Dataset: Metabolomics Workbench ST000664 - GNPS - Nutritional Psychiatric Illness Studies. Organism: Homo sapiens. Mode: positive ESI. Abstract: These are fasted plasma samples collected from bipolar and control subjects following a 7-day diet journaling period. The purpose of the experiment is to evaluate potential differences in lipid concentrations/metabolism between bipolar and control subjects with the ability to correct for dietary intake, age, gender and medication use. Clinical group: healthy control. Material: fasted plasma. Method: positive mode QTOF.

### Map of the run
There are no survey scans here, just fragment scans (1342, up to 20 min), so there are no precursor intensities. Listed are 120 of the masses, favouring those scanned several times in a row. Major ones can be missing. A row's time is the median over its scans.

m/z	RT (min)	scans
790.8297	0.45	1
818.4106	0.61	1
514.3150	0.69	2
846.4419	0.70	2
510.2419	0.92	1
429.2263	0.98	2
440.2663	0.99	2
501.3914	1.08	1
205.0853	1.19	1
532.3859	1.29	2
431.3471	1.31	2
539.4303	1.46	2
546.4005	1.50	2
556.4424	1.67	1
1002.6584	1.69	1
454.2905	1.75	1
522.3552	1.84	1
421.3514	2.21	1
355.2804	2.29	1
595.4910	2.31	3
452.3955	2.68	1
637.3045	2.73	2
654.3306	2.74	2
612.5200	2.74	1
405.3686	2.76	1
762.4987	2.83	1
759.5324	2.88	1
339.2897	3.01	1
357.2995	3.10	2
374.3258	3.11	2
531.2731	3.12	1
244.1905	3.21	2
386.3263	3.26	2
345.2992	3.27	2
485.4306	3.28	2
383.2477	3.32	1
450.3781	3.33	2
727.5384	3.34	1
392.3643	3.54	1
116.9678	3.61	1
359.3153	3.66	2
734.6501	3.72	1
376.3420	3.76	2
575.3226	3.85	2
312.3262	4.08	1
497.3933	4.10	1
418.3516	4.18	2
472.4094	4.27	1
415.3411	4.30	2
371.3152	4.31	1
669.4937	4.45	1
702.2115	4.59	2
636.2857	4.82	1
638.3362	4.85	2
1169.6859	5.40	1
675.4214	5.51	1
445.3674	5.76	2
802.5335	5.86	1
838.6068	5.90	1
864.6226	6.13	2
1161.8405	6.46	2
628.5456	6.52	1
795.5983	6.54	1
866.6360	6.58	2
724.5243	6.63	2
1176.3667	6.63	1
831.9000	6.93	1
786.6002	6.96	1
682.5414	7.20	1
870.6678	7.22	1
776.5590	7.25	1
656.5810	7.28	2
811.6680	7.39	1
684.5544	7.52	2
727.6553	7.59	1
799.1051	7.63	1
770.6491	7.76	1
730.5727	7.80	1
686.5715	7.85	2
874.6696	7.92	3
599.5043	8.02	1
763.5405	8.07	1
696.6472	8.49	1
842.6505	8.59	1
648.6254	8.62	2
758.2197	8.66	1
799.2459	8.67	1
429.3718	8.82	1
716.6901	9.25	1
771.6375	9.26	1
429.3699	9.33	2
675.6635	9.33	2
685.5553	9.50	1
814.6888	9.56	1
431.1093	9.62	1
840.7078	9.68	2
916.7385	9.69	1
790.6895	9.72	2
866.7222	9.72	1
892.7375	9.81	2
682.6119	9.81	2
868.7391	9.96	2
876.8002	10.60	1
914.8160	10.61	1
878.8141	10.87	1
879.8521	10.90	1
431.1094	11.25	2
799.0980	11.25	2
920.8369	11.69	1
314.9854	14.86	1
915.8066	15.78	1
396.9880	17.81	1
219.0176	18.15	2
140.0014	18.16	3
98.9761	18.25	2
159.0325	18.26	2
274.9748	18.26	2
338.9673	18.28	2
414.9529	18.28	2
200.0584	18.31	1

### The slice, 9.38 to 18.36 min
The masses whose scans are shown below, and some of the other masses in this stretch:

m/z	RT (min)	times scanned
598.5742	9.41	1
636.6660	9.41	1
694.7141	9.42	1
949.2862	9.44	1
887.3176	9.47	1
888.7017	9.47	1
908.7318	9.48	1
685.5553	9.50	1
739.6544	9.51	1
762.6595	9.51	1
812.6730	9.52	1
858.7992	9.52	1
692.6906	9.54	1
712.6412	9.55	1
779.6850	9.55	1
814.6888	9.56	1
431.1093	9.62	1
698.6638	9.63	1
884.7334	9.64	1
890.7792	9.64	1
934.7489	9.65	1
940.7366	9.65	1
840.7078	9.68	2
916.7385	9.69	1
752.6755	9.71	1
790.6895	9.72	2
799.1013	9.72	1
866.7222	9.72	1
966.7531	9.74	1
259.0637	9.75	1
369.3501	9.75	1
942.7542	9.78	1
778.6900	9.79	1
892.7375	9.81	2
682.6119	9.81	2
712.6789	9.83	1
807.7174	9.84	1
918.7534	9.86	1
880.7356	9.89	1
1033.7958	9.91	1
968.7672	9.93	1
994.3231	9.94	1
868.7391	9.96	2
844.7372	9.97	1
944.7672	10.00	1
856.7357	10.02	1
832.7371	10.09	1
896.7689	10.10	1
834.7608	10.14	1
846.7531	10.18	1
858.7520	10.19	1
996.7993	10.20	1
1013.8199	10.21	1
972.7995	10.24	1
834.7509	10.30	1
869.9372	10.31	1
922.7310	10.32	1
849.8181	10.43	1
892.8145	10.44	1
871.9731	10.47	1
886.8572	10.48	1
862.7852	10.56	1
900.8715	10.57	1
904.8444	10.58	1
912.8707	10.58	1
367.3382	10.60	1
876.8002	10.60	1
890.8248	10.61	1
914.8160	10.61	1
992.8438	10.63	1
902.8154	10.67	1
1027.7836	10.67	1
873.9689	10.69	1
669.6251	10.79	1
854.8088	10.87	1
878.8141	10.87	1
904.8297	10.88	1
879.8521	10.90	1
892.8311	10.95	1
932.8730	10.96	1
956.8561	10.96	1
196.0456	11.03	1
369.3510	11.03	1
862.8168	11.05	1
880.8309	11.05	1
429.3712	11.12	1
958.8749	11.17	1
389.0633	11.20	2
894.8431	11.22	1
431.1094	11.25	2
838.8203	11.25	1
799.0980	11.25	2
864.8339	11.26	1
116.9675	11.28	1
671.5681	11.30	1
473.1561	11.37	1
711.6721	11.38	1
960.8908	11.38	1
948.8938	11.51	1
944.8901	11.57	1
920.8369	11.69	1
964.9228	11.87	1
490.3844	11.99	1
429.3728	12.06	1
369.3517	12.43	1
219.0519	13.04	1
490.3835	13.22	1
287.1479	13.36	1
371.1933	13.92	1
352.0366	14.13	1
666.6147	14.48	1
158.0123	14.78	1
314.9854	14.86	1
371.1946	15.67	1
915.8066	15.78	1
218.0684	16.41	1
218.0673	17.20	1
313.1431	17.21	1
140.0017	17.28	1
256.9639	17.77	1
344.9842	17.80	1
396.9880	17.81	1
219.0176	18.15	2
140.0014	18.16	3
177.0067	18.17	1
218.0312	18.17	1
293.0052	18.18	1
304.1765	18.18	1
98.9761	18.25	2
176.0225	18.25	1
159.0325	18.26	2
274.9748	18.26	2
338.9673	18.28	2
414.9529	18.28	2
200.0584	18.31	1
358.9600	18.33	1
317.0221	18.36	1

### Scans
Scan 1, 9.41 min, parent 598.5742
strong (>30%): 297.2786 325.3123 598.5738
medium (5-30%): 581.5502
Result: C37H76NO4+; most likely C37H72O4 as [M+NH4]+. No structure assigned. Confidence 1.00.
Possible structures for C37H72O4 [M+NH4]+ (probability): 2-hexadecanoyloxypropyl octadecanoate, CCCCCCCCCCCCCCCCCC(=O)OCC(C)OC(=O)CCCCCCCCCCCCCCC: 18%; 1-hexadecanoyloxypropan-2-yl octadecanoate, CCCCCCCCCCCCCCCCCC(=O)OC(C)COC(=O)CCCCCCCCCCCCCCC: 18%; 3-hexadecanoyloxypropyl octadecanoate, CCCCCCCCCCCCCCCCCC(=O)OCCCOC(=O)CCCCCCCCCCCCCCC: 4%; something else: 60%
Peak assignments: m/z 598.5738 precursor; m/z 581.5502 C37H73O4+ loss of NH3; m/z 325.3123 C21H41O2+; m/z 297.2786 C19H37O2+

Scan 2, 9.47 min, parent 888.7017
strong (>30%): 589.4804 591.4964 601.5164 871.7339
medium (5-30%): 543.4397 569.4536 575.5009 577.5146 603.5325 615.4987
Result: Best ion formula, uncertain: C57H94NO6+.
Peak assignments: m/z 615.4987 C39H67O5+; m/z 603.5325 C39H71O4+; m/z 601.5164 C39H69O4+; m/z 591.4964 C37H67O5+; m/z 589.4804 C37H65O5+; m/z 575.5009 C37H67O4+; m/z 543.4397 C35H59O4+

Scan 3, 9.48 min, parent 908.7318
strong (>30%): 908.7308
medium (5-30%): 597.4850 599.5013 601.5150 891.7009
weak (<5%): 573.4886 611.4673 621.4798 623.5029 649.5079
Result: C57H98NO7+; most likely C57H94O7 as [M+NH4]+. No structure assigned. Confidence 0.96. Class: Glycerolipids.
Peak assignments: m/z 908.7308 precursor; m/z 649.5079 C39H69O7+; m/z 623.5029 C41H67O4+; m/z 611.4673 C39H63O5+; m/z 599.5013 C39H67O4+; m/z 597.4850 C39H65O4+; m/z 573.4886 C37H65O4+

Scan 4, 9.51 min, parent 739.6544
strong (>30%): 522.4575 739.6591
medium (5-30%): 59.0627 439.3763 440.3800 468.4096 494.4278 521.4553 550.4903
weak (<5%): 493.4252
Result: Best ion formula, uncertain: C44H87N2O6+. A better scan would help confirm this.

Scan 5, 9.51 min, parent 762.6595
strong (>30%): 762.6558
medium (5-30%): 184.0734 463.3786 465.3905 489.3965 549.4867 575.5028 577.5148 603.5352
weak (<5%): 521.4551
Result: Level 3: TG 44:3 | C47H84O6 | [M+NH4]+.
Peak assignments: m/z 762.6558 precursor; m/z 603.5352 C39H71O4+ loss of C8H17NO2; m/z 575.5028 C37H67O4+ loss of C10H21NO2; m/z 549.4867 C35H65O4+; m/z 521.4551 C33H61O4+; m/z 489.3965 C31H53O4+; m/z 463.3786 C29H51O4+

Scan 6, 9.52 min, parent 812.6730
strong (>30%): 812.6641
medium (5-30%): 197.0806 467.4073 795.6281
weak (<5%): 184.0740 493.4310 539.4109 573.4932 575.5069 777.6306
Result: Formula: undetermined. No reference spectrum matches.

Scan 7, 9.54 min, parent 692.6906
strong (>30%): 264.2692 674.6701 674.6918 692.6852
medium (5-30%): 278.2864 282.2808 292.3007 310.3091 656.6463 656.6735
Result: [M+H]+ of Cer 18:1;O2/27:0, C45H89NO3 (rule-based lipid annotation).
Peak assignments: m/z 692.6852 precursor; m/z 656.6735 C45H86NO+ loss of 2 H2O; m/z 656.6463 C45H84O2+•; m/z 310.3091 C20H40NO+; m/z 292.3007 C20H38N+; m/z 282.2808 C18H36NO+; m/z 278.2864 C19H36N+; m/z 264.2692 C18H34N+

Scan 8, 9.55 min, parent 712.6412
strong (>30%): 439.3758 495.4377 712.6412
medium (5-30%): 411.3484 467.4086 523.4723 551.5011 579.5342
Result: [M+NH4]+ of TG 40:0, C43H82O6 (rule-based lipid annotation).
Peak assignments: m/z 712.6412 precursor; m/z 579.5342 C37H71O4+ loss of C6H15NO2; m/z 551.5011 C35H67O4+ loss of C8H19NO2; m/z 523.4723 C33H63O4+ loss of C10H23NO2; m/z 467.4086 C29H55O4+; m/z 411.3484 C25H47O4+

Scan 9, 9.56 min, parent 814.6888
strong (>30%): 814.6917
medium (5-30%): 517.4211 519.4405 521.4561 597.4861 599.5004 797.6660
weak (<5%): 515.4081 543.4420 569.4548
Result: triacylglycerol; TG 48:5; C51H88O6; [M+NH4]+. Sum composition; the individual chains are not resolved.
Peak assignments: m/z 814.6917 precursor; m/z 797.6660 C51H89O6+ loss of NH3; m/z 597.4861 C39H65O4+; m/z 569.4548 C37H61O4+; m/z 543.4420 C35H59O4+; m/z 521.4561 C33H61O4+; m/z 519.4405 C33H59O4+; m/z 515.4081 C33H55O4+

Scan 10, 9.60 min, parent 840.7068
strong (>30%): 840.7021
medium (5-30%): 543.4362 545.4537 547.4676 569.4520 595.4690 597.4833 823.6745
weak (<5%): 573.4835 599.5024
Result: Formula only (level 4): ion C53H94NO6+; adduct uncertain.
Peak assignments: m/z 840.7021 precursor; m/z 599.5024 C39H67O4+

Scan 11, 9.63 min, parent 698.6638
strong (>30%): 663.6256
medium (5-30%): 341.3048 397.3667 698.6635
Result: Fragments are those of a diacylglycerol. Mass fits DG 18:0_22:0, C43H84O5, as [M+NH4]+.
Peak assignments: m/z 698.6635 precursor; m/z 663.6256 C43H83O4+ loss of H2O + NH3; m/z 397.3667 C25H49O3+; m/z 341.3048 C21H41O3+

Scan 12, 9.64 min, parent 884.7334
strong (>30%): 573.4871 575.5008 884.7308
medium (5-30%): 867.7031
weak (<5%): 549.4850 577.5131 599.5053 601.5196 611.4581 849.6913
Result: The ion is C55H98NO7+. Confidence 0.99. Class: Glycerolipids.
Peak assignments: m/z 884.7308 precursor; m/z 601.5196 C39H69O4+; m/z 599.5053 C39H67O4+; m/z 575.5008 C37H67O4+; m/z 573.4871 C37H65O4+

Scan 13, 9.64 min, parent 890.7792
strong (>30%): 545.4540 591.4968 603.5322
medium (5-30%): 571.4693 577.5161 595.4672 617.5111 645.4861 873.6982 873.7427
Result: C55H104NO7+; most likely C55H100O7 as [M+NH4]+. No structure assigned. Confidence 0.98. Class: Glycerolipids.
Peak assignments: m/z 603.5322 C39H71O4+; m/z 591.4968 C37H67O5+; m/z 545.4540 C35H61O4+

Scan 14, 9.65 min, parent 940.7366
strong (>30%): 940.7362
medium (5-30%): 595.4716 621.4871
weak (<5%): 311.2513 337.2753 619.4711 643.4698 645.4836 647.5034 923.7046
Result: The ion is C61H98NO6+. Confidence 0.99.
Peak assignments: m/z 940.7362 precursor; m/z 647.5034 C43H67O4+; m/z 643.4698 C43H63O4+; m/z 621.4871 C41H65O4+; m/z 619.4711 C41H63O4+; m/z 595.4716 C39H63O4+; m/z 337.2753 C21H37O3+

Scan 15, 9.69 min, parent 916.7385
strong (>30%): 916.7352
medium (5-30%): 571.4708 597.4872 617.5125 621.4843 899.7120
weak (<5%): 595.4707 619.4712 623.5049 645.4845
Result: [M+NH4]+ of TG 56:10, C59H94O6 (rule-based lipid annotation).
Peak assignments: m/z 916.7352 precursor; m/z 899.7120 C59H95O6+ loss of NH3; m/z 623.5049 C41H67O4+; m/z 619.4712 C41H63O4+; m/z 617.5125 C39H69O5+; m/z 597.4872 C39H65O4+; m/z 595.4707 C39H63O4+; m/z 571.4708 C37H63O4+

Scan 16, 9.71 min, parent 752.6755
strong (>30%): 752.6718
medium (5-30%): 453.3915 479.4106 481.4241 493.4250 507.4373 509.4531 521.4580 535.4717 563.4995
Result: triacylglycerol; TG 43:1; C46H86O6; [M+NH4]+.
Peak assignments: m/z 752.6718 precursor; m/z 535.4717 C34H63O4+; m/z 521.4580 C33H61O4+; m/z 493.4250 C31H57O4+; m/z 481.4241 C30H57O4+; m/z 479.4106 C30H55O4+

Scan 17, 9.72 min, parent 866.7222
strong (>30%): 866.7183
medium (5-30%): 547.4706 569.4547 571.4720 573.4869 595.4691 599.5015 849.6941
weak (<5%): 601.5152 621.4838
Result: triacylglycerol; TG 52:7; C55H92O6; [M+NH4]+.
Peak assignments: m/z 866.7183 precursor; m/z 849.6941 C55H93O6+ loss of NH3; m/z 599.5015 C39H67O4+; m/z 573.4869 C37H65O4+; m/z 571.4720 C37H63O4+; m/z 569.4547 C37H61O4+; m/z 547.4706 C35H63O4+

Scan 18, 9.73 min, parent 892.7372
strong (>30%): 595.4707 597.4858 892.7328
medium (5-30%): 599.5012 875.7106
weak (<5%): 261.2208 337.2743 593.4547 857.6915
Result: [M+NH4]+ of TG 54:8, C57H94O6 (rule-based lipid annotation).
Peak assignments: m/z 892.7328 precursor; m/z 875.7106 C57H95O6+ loss of NH3; m/z 599.5012 C39H67O4+; m/z 597.4858 C39H65O4+; m/z 595.4707 C39H63O4+; m/z 593.4547 C39H61O4+; m/z 337.2743 C21H37O3+; m/z 261.2208 C18H29O+

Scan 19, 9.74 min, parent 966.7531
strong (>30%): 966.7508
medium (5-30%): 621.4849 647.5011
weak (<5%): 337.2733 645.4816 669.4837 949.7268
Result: triacylglycerol; TG 60:13; C63H96O6; [M+NH4]+.
Peak assignments: m/z 966.7508 precursor; m/z 949.7268 C63H97O6+ loss of NH3; m/z 647.5011 C43H67O4+; m/z 621.4849 C41H65O4+; m/z 337.2733 C21H37O3+

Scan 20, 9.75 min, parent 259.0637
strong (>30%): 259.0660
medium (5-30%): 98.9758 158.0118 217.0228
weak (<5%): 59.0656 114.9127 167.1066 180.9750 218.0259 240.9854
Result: Likely iron adduct ion: FeC13H17NO+. Confidence 0.67.

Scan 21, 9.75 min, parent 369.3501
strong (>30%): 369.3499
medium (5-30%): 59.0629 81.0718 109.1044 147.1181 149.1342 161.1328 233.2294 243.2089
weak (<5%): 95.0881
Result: The ion is C27H45+. A better scan would help confirm this.

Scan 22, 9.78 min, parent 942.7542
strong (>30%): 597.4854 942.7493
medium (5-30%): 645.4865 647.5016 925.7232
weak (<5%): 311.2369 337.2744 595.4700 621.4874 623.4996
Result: The ion is C61H100NO6+. Confidence 1.00. Class: Glycerolipids.
Peak assignments: m/z 942.7493 precursor; m/z 647.5016 C43H67O4+; m/z 645.4865 C43H65O4+; m/z 621.4874 C41H65O4+; m/z 597.4854 C39H65O4+; m/z 595.4700 C39H63O4+; m/z 337.2744 C21H37O3+; m/z 311.2369 C22H31O+

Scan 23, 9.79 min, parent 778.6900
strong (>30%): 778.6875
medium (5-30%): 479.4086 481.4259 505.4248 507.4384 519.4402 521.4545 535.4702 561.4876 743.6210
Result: Formula only (level 4): ion C48H92NO6+; adduct uncertain.
Peak assignments: m/z 778.6875 precursor; m/z 561.4876 C36H65O4+; m/z 535.4702 C34H63O4+; m/z 521.4545 C33H61O4+; m/z 519.4402 C33H59O4+; m/z 505.4248 C32H57O4+; m/z 481.4259 C30H57O4+; m/z 479.4086 C30H55O4+

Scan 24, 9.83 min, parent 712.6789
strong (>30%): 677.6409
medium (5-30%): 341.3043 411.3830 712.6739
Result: The ion is C44H90NO5+.

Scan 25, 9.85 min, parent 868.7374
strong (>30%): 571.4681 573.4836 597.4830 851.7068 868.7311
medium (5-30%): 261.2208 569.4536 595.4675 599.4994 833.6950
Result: The ion is best explained as C55H98NO6+.
Peak assignments: m/z 868.7311 precursor; m/z 261.2208 C18H29O+

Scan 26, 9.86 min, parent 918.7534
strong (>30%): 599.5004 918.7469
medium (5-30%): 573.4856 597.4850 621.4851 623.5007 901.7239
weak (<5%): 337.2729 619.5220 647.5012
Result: Lipid: TG 56:9 (C59H96O6, [M+NH4]+).
Peak assignments: m/z 918.7469 precursor; m/z 901.7239 C59H97O6+ loss of NH3; m/z 647.5012 C43H67O4+; m/z 623.5007 C41H67O4+; m/z 621.4851 C41H65O4+; m/z 619.5220 C38H69NO5+•; m/z 573.4856 C37H65O4+; m/z 337.2729 C21H37O3+

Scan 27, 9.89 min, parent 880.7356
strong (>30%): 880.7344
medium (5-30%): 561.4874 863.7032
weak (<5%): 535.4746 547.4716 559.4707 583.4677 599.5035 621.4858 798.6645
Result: The ion is C56H98NO6+. Confidence 0.96. Class: Glycerolipids.
Peak assignments: m/z 880.7344 precursor; m/z 798.6645 C50H88NO6+ loss of C6H10; m/z 621.4858 C41H65O4+; m/z 599.5035 C39H67O4+; m/z 561.4874 C36H65O4+; m/z 559.4707 C36H63O4+; m/z 547.4716 C35H63O4+; m/z 535.4746 C34H63O4+

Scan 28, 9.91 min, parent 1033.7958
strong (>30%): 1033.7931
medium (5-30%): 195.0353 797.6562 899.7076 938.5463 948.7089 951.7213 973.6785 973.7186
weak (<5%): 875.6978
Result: Best ion formula, uncertain: C67H105N2O6+. Another ion of the same compound would help confirm this. Confidence 0.72.
Peak assignments: m/z 1033.7931 precursor; m/z 973.7186 C64H95NO6+•; m/z 948.7089 C62H94NO6+ loss of C5H11N; m/z 875.6978 C60H91O4+ loss of C7H14N2O2

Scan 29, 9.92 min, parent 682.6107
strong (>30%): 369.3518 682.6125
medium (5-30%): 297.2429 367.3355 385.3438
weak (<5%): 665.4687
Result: [M+NH4]+ of CE 18:2;O, C45H76O3. Confidence 0.93.
Peak assignments: m/z 682.6125 precursor; m/z 369.3518 C27H45+; m/z 367.3355 C27H43+; m/z 297.2429 C18H33O3+

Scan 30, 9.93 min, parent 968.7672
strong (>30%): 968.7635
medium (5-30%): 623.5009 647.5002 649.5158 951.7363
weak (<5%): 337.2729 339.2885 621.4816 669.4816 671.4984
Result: Level 4: C63H102NO6+.
Peak assignments: m/z 968.7635 precursor; m/z 669.4816 C44H63NO4+•; m/z 623.5009 C41H67O4+; m/z 339.2885 C21H39O3+; m/z 337.2729 C21H37O3+

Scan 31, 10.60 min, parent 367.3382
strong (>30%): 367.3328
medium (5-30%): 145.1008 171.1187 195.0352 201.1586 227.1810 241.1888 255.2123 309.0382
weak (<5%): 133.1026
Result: By mass alone: 133.1026 C10H13+. Formula: undetermined. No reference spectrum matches.

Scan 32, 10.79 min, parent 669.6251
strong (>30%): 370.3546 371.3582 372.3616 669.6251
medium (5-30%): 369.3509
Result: Ranked ion formulas (unconfirmed): C44H81N2O2+, score 0.12. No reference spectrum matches.

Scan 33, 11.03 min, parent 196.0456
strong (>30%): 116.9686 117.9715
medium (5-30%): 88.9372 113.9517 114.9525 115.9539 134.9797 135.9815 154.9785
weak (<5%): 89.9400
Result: Reads as inorganic or metal-containing ion. A better scan would help confirm this. Confidence 0.72.

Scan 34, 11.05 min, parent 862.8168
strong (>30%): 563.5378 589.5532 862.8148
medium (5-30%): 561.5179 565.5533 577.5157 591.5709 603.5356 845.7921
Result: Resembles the [M+NH4]+ spectrum of TG 56:2 (m/z 932.8641); the precursor differs by -C4H6O. That gives C55H104O5 ([M+NH4]+). The link is tentative.
Peak assignments: m/z 862.8148 precursor; m/z 589.5532 C39H73O3+; m/z 565.5533 C37H73O3+; m/z 563.5378 C37H71O3+

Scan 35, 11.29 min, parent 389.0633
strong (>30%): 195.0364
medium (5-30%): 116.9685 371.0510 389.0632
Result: The ion at 195.0364 would be the monomer if this is a proton-bound dimer. Ranked ion formulas (unconfirmed): C15H15F2N2O6S+, score 0.12. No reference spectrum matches.

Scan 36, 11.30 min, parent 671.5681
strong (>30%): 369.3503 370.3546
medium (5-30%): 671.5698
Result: Best ion formula, uncertain: C45H76NaO2+.

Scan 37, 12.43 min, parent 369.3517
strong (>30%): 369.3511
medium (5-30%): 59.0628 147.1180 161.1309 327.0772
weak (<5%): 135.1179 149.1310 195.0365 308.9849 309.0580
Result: Best ion formula, uncertain: C27H45+.

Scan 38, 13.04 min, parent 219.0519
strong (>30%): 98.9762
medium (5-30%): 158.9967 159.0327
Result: Reads as metal adduct ion. Confidence 0.60.

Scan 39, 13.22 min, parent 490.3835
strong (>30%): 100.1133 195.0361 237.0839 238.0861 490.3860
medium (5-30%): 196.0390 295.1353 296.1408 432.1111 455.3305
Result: By mass alone: 100.1133 C6H14N+. Formula: undetermined. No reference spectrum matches.

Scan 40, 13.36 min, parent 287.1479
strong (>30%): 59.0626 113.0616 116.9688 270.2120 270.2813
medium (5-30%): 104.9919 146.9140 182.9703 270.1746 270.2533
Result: Best ion formula, uncertain: C14H23O6+. Another ion of the same compound would help confirm this.

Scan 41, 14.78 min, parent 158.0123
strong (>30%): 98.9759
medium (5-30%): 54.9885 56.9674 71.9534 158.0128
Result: Reads as inorganic or metal-containing ion. Confidence 0.80.

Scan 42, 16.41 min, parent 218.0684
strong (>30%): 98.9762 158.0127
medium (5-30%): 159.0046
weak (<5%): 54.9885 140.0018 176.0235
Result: Likely calcium adduct ion: CaC5H17NO4Na+. Confidence 0.55.

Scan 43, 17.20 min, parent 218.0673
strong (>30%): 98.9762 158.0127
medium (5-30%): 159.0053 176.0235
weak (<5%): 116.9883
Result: Likely calcium adduct ion: CaC5H17NO4Na+. Confidence 0.55.

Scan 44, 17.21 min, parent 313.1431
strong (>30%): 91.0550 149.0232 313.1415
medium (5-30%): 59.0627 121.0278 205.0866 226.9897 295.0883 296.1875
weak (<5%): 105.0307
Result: Tentatively Benzyl butyl phthalate, CCCCOC(=O)c1ccccc1C(=O)OCc1ccccc1 or a related isomer (C19H20O4, [M+H]+). The call may need more than this one scan. Confidence 0.53.
Peak assignments: m/z 313.1415 precursor; m/z 205.0866 C12H13O3+ loss of C7H8O; m/z 149.0232 C8H5O3+ loss of C11H16O; m/z 121.0278 C7H5O2+ loss of C12H16O2; m/z 91.0550 C7H7+

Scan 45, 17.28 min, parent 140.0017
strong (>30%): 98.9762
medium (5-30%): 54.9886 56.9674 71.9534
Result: Reads as inorganic or metal-containing ion. Confidence 0.80.

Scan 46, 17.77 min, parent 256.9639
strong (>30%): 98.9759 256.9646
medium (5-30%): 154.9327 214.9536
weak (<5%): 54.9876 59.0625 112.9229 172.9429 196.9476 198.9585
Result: Reads as inorganic or metal-containing ion. Confidence 0.80.

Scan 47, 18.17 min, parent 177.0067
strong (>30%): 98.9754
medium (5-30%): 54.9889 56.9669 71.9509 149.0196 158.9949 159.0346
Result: Reads as metal adduct ion. Confidence 0.59.

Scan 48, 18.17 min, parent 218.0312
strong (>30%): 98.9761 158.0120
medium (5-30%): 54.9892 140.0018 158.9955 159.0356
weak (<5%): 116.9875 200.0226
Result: Likely calcium adduct ion: CaC6H12NO5+. Confidence 0.62.

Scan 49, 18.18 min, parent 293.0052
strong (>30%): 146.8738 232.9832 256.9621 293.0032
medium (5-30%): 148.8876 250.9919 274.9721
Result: Reads as inorganic or metal-containing ion. Confidence 0.80.

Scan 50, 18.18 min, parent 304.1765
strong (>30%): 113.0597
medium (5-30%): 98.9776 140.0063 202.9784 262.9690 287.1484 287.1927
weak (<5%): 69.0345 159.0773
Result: Ranked ion formulas (unconfirmed): C14H26NO6+, score 0.24. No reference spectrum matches.

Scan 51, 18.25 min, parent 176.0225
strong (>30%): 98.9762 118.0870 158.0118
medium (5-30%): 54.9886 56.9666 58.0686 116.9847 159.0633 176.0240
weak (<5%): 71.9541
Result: Losses from the precursor: H2O to 158.0118. Formula: undetermined. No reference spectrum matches.

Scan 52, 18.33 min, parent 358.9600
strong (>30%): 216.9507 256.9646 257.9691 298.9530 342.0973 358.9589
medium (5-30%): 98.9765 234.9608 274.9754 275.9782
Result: Reads as inorganic or metal-containing ion. Confidence 0.80.

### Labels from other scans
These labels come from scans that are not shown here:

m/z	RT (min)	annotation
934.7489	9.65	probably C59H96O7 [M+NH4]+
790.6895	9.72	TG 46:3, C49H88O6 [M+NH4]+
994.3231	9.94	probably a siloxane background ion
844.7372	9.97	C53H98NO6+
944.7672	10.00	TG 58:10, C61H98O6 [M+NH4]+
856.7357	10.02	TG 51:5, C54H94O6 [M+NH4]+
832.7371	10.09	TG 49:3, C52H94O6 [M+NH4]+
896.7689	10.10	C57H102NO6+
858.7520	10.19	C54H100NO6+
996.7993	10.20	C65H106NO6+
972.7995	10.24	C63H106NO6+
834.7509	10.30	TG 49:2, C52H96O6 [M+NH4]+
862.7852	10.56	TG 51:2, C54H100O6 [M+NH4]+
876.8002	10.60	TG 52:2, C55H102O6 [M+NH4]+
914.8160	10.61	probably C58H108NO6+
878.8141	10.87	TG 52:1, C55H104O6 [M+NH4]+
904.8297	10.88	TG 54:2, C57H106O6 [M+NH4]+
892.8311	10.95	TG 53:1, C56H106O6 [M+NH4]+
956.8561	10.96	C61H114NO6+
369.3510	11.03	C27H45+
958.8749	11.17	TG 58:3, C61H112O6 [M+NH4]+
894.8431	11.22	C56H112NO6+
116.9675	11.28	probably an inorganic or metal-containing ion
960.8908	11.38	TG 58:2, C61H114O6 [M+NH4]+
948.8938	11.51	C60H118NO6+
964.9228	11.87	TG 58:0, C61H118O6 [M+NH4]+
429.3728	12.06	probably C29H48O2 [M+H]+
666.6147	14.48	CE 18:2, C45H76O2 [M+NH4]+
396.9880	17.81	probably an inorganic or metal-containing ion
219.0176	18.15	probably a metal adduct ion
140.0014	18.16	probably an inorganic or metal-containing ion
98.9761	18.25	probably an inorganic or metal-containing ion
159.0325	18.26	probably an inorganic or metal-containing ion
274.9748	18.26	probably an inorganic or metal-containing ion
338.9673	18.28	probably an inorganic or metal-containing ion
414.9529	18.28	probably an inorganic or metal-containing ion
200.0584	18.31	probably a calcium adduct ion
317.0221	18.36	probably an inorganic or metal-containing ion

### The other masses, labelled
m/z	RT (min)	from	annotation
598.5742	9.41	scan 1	probably C37H72O4 [M+NH4]+
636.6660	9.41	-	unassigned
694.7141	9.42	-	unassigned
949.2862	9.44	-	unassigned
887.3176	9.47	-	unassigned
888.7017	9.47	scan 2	tentatively C57H94NO6+
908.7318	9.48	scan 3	probably C57H94O7 [M+NH4]+
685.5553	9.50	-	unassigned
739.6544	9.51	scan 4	tentatively C44H87N2O6+
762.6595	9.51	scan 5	TG 44:3, C47H84O6 [M+NH4]+
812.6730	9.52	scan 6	unassigned
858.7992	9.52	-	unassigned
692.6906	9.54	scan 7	Cer 18:1;O2/27:0, C45H89NO3 [M+H]+
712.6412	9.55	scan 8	TG 40:0, C43H82O6 [M+NH4]+
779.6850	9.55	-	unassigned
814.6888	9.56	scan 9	TG 48:5, C51H88O6 [M+NH4]+
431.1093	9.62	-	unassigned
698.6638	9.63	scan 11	DG 18:0_22:0, C43H84O5 [M+NH4]+
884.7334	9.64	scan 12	C55H98NO7+
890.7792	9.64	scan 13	probably C55H100O7 [M+NH4]+
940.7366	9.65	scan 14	C61H98NO6+
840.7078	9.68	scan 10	C53H94NO6+
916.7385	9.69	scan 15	TG 56:10, C59H94O6 [M+NH4]+
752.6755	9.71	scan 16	TG 43:1, C46H86O6 [M+NH4]+
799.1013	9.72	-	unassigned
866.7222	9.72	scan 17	TG 52:7, C55H92O6 [M+NH4]+
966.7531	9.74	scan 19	TG 60:13, C63H96O6 [M+NH4]+
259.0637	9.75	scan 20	probably an iron adduct ion
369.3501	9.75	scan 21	probably C27H45+
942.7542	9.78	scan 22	C61H100NO6+
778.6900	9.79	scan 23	C48H92NO6+
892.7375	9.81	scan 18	TG 54:8, C57H94O6 [M+NH4]+
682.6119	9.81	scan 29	CE 18:2;O, C45H76O3 [M+NH4]+
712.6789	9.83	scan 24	probably C44H90NO5+
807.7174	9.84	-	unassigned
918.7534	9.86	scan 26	TG 56:9, C59H96O6 [M+NH4]+
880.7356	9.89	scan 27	C56H98NO6+
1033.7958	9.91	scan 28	tentatively C67H105N2O6+
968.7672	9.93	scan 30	C63H102NO6+
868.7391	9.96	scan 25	C55H98NO6+
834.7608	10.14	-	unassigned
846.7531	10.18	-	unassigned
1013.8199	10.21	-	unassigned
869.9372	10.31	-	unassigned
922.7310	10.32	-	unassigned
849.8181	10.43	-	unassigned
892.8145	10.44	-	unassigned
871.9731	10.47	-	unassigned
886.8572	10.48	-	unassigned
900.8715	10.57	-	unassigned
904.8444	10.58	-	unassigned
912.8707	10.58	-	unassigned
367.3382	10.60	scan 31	unassigned
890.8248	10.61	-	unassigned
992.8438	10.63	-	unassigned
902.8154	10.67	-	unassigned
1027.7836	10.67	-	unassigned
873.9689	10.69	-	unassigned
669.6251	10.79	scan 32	unassigned
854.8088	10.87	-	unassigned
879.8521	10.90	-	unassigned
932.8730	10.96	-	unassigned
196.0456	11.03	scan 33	probably an inorganic or metal-containing ion
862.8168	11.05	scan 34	probably C55H104O5 [M+NH4]+
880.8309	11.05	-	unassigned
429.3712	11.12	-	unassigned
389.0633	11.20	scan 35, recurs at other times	unassigned (perhaps background, or a peak's tail)
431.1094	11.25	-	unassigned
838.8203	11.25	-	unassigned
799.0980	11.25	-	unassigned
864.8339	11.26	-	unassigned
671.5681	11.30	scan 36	tentatively C45H76NaO2+
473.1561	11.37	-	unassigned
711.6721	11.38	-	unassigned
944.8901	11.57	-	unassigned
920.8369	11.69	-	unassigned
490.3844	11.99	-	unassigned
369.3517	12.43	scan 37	tentatively C27H45+
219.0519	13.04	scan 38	probably a metal adduct ion
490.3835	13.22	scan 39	unassigned
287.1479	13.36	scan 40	tentatively C14H23O6+
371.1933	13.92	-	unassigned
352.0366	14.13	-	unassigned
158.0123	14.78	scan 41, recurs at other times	probably an inorganic or metal-containing ion (perhaps background, or a peak's tail)
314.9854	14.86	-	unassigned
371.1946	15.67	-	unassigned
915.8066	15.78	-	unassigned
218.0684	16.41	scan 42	probably a calcium adduct ion
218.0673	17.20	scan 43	probably a calcium adduct ion
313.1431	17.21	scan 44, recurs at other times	tentatively Benzyl butyl phthalate or an isomer, C19H20O4 [M+H]+, usually a lab contaminant (perhaps background, or a peak's tail)
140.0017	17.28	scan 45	probably an inorganic or metal-containing ion
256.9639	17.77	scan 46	probably an inorganic or metal-containing ion
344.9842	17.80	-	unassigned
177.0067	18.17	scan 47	probably a metal adduct ion
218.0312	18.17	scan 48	probably a calcium adduct ion
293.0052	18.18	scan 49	probably an inorganic or metal-containing ion
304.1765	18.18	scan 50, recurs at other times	unassigned (perhaps background, or a peak's tail)
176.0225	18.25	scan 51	unassigned
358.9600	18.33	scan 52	probably an inorganic or metal-containing ion